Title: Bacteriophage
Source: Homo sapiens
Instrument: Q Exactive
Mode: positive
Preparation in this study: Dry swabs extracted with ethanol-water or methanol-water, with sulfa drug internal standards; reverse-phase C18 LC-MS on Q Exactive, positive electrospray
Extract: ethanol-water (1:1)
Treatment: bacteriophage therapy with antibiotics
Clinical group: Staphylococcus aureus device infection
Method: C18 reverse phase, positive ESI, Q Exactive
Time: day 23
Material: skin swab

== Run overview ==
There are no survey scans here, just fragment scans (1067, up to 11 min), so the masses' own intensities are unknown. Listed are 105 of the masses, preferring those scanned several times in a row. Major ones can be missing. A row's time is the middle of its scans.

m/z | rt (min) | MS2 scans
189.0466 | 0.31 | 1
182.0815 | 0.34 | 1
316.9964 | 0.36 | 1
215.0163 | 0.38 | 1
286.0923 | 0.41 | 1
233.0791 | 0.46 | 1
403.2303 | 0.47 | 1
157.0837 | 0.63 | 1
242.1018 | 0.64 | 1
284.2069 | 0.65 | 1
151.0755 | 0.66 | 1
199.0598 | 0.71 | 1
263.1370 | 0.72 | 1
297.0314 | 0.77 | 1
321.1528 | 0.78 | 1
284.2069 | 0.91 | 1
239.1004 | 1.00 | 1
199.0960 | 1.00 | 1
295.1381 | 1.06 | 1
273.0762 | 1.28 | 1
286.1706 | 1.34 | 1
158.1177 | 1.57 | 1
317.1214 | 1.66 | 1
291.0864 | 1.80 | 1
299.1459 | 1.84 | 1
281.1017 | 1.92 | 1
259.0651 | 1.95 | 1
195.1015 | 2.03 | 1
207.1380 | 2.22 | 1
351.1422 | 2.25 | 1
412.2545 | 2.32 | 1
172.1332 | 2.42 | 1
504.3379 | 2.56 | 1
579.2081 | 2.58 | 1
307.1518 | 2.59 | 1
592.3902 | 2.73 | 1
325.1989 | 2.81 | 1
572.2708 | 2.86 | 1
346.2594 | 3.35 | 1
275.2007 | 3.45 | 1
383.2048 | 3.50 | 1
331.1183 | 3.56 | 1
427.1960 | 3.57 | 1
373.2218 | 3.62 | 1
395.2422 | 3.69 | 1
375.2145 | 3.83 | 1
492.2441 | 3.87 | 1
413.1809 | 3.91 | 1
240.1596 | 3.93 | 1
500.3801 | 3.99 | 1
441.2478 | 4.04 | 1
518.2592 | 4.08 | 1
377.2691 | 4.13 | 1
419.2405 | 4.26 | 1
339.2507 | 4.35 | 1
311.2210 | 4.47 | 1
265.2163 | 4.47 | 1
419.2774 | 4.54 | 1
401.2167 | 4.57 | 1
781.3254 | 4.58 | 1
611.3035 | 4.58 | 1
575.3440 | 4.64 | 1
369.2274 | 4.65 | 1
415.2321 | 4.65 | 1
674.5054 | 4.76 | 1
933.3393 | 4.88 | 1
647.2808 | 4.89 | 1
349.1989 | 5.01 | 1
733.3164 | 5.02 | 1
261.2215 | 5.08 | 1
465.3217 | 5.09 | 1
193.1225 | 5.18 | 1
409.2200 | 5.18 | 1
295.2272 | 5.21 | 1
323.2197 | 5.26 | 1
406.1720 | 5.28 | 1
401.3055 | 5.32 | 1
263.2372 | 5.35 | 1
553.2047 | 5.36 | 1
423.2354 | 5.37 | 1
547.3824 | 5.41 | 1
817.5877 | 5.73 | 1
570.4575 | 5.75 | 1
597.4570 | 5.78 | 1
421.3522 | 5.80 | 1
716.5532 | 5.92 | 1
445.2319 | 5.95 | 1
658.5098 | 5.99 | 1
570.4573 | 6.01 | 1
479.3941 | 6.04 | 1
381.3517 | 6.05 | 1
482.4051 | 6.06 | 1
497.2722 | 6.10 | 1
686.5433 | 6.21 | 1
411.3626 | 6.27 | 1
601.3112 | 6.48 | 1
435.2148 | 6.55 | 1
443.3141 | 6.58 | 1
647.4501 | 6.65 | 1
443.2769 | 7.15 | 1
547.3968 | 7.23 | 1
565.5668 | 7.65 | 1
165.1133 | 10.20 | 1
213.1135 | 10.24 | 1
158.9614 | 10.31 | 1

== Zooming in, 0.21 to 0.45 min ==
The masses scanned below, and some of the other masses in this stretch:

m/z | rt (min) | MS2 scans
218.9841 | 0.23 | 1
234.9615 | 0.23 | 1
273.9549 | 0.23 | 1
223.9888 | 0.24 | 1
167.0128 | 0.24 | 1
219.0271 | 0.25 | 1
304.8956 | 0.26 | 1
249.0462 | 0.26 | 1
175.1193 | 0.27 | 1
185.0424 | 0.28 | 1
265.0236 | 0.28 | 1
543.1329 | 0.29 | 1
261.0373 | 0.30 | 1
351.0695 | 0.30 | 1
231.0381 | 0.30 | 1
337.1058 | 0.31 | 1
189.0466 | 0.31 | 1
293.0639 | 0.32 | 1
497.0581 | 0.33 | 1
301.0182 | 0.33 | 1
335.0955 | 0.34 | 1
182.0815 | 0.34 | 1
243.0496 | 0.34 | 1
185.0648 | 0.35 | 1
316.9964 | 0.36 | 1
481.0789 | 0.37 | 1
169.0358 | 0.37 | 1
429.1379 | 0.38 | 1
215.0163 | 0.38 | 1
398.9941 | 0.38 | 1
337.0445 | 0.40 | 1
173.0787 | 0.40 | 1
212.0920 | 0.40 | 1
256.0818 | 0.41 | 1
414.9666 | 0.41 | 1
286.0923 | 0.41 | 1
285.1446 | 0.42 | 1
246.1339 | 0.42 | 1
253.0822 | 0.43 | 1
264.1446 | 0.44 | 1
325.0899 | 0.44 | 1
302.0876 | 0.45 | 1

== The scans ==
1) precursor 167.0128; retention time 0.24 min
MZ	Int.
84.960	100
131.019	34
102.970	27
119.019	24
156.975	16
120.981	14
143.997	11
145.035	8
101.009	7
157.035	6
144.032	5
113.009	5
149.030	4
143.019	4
Reads as metal adduct ion. Estimated probability 0.66.

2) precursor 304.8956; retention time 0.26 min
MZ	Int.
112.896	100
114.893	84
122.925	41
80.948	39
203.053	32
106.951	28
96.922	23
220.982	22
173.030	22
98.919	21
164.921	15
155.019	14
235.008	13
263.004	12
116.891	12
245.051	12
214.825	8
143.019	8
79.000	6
Reads as inorganic or metal-containing ion. Estimated probability 0.80.

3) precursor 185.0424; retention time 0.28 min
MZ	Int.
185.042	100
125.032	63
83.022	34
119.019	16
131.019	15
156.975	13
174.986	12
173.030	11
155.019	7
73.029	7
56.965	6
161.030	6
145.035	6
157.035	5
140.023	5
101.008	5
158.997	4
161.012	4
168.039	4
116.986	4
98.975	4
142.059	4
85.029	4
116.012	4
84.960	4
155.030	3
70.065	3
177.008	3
Tentative composition C6H10NaO5+. The call may need more than this one scan.

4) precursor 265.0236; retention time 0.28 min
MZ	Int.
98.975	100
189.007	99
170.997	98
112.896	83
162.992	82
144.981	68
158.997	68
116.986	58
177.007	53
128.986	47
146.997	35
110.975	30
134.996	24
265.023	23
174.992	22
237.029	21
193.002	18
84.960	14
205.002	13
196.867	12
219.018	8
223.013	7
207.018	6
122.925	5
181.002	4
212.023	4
Reads as calcium adduct ion (CaC7H13O8+). Estimated probability 0.97.

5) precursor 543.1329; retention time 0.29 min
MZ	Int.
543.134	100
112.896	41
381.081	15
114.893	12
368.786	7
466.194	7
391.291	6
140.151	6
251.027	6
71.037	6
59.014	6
Tentative composition C21H28NaO15+. This scan alone may not settle the call.

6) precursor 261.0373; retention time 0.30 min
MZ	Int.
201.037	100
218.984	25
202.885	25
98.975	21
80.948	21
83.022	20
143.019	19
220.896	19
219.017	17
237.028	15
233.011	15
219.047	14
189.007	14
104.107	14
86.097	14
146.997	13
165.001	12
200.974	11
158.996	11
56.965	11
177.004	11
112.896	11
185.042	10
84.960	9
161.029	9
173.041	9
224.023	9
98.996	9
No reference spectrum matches. No confident formula.

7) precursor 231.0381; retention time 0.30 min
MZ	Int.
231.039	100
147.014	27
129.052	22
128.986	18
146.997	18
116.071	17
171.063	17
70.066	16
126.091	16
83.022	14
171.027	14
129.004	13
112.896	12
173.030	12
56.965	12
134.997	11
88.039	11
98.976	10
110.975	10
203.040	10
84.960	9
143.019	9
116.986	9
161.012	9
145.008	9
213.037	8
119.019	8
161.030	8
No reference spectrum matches. No confident formula. By mass alone: 88.039 C3H6NO2+.

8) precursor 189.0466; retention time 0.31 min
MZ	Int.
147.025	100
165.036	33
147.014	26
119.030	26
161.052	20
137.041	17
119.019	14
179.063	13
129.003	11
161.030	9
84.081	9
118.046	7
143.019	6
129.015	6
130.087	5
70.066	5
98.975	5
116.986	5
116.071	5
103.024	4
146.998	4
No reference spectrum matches. No confident formula. Precursor loses CO to 161.052.

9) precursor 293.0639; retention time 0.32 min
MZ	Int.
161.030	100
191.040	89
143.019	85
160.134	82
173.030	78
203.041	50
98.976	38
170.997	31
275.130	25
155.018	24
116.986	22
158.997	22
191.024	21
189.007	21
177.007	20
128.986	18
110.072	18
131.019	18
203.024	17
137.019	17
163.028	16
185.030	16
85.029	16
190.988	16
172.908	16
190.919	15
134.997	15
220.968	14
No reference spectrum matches. No confident formula. By mass alone: 110.072 C5H8N3+, 85.029 C4H5O2+.

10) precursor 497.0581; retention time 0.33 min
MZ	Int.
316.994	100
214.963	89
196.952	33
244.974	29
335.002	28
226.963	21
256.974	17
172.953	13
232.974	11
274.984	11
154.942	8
Reads as inorganic or metal-containing ion. Estimated probability 0.80.

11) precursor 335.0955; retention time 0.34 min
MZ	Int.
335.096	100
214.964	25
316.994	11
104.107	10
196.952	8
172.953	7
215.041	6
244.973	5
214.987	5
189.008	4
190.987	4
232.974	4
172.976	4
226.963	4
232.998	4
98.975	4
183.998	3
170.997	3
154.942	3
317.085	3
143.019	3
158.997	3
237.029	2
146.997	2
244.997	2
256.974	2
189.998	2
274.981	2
Reads as iron adduct ion (FeC13H26NO3Cl+). Estimated probability 0.66.

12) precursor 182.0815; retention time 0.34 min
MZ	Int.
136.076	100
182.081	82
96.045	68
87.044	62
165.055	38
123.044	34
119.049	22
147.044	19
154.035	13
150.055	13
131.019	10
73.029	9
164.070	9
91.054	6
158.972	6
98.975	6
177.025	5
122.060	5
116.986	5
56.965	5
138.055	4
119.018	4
Likely Tyrosine, NC(Cc1ccc(O)cc1)C(=O)O (C9H11NO3, [M+H]+). Estimated probability 0.88.
Possible structures for C9H11NO3 [M+H]+ (probability): Tyrosine, NC(Cc1ccc(O)cc1)C(=O)O 88%; none of these 12%
Annotated peaks: 182.081 C9H12NO3+ (precursor); 165.055 C9H9O3+ (NH3 lost); 164.070 C9H10NO2+ (H2O lost); 150.055 C8H8NO2+ (CH4O lost); 147.044 C9H7O2+ (H2O + NH3 lost); 138.055 C7H8NO2+ (C2H4O lost); 136.076 C8H10NO+ tyrosine immonium; 123.044 C7H7O2+ (C2H5NO lost); 122.060 C7H8NO+ (C2H4O2 lost); 119.049 C8H7O+ (CH5NO2 lost); 96.045 C5H6NO+ (C4H6O2 lost); 91.054 C7H7+ benzyl/tropylium; 87.044 C4H7O2+ (C5H5NO lost); 73.029 C3H5O2+

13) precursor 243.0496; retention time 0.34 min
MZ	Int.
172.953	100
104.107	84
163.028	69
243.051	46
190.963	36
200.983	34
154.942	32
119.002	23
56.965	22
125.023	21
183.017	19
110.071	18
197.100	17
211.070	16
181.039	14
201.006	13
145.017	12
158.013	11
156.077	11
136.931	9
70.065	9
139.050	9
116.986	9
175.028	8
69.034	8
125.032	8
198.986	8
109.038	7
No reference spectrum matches. No confident formula. By mass alone: 125.023 C6H5O3+, 69.034 C4H5O+.

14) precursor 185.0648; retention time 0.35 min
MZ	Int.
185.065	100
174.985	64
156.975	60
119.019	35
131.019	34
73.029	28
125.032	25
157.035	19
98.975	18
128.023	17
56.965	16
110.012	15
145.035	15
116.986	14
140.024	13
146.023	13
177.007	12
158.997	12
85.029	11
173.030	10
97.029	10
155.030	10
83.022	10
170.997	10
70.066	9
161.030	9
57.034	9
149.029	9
Ion formula C4H10N4NaO3+; adduct and structure open. This scan alone may not settle the call.

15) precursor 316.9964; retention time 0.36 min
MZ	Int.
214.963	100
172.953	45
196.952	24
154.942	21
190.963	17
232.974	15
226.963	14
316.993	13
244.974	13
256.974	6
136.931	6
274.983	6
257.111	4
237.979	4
Reads as inorganic or metal-containing ion. Estimated probability 0.80.

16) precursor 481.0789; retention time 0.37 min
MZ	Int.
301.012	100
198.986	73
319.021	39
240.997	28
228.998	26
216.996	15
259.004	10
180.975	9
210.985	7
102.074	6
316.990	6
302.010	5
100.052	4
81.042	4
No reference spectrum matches. Tentative formulas, best first: C19H24NaO9P2+ 0.30.

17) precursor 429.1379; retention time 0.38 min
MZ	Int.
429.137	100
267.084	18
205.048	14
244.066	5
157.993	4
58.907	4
Tentative composition C17H26NaO11+. This scan alone may not settle the call. Estimated probability 0.77.
Annotated peaks: 429.137 C17H26NaO11+ (precursor); 267.084 C11H16NaO6+; 205.048 C9H10NaO4+

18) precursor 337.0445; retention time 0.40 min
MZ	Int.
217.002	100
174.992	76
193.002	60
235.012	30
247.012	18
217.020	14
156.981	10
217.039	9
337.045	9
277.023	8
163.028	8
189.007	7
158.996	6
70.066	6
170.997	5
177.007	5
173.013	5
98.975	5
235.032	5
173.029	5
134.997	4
Reads as metal adduct ion. Estimated probability 0.84.

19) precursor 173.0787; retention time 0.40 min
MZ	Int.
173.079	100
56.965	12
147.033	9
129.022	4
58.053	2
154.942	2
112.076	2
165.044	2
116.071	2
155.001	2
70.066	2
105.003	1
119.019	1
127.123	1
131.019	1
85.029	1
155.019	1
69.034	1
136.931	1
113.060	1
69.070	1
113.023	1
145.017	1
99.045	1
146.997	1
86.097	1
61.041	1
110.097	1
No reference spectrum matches. No confident formula. By mass alone: 116.071 C5H10NO2+, 113.023 C5H5O3+, 99.045 C5H7O2+, 70.066 C4H8N+.

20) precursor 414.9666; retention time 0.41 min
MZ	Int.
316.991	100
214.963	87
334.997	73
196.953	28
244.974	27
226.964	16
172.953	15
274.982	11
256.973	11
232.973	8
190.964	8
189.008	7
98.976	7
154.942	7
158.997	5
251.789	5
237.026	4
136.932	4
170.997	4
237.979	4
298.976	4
Reads as inorganic or metal-containing ion. Estimated probability 0.80.

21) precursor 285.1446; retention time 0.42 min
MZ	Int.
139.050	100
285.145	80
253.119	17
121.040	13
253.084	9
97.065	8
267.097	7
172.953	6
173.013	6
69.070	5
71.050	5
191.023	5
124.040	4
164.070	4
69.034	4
Best structure, with high confidence: Palythene, CC=CNC1=C(OC)C(=NCC(=O)O)CC(O)(CO)C1 (C13H20N2O5, [M+H]+). Estimated probability 0.92. Likely class: Carboxylic acids and derivatives. This scan alone may not settle the call.
Possible structures for C13H20N2O5 [M+H]+ (probability): Palythene, CC=CNC1=C(OC)C(=NCC(=O)O)CC(O)(CO)C1 92%; none of these 8%
Annotated peaks: 285.145 C13H21N2O5+ (precursor); 253.119 C12H17N2O4+ (CH4O lost); 164.070 C9H10NO2+; 139.050 C6H7N2O2+; 124.040 C6H6NO2+; 121.040 C6H5N2O+; 97.065 C6H9O+; 71.050 C4H7O+; 69.070 C5H9+; 69.034 C4H5O+

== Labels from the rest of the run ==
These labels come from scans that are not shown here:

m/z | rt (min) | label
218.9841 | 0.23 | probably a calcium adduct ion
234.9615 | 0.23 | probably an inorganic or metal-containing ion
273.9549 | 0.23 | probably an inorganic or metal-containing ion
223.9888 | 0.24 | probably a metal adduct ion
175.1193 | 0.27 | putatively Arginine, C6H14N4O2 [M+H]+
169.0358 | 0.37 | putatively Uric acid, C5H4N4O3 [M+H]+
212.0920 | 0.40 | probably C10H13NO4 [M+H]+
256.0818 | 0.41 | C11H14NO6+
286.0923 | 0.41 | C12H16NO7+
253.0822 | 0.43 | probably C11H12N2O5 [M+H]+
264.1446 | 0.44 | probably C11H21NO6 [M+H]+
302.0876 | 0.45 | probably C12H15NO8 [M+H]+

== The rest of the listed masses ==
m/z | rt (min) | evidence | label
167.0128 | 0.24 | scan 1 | probably a metal adduct ion
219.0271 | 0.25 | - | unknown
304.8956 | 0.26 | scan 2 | probably an inorganic or metal-containing ion
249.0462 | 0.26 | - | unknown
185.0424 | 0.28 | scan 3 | tentatively C6H10NaO5+
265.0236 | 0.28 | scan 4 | probably a calcium adduct ion
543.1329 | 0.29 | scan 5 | tentatively C21H28NaO15+
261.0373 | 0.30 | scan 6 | unknown
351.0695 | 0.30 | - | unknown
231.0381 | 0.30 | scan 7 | unknown
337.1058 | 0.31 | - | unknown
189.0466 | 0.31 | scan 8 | unknown
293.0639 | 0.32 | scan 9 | unknown
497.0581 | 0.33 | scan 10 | probably an inorganic or metal-containing ion
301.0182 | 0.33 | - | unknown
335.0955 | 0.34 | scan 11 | probably an iron adduct ion
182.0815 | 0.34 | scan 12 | likely Tyrosine, C9H11NO3 [M+H]+
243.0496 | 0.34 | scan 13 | unknown
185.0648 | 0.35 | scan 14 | probably C4H10N4NaO3+
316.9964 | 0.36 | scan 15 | probably an inorganic or metal-containing ion
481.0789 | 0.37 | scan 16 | unknown
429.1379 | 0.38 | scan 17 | tentatively C17H26NaO11+
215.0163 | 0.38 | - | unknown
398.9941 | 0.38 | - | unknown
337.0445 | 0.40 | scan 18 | probably a metal adduct ion
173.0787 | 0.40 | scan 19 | unknown
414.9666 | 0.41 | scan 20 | probably an inorganic or metal-containing ion
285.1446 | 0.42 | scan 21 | likely Palythene, C13H20N2O5 [M+H]+
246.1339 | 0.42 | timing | probably [M+H-H2O]+ of the molecule that gives 264.1446 (C11H21NO6)
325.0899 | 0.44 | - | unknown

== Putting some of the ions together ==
- At 0.44 min, 2 masses probably come from one molecule, C11H21NO6: 264.1446 [M+H]+ and 246.1339 [M+H-H2O]+.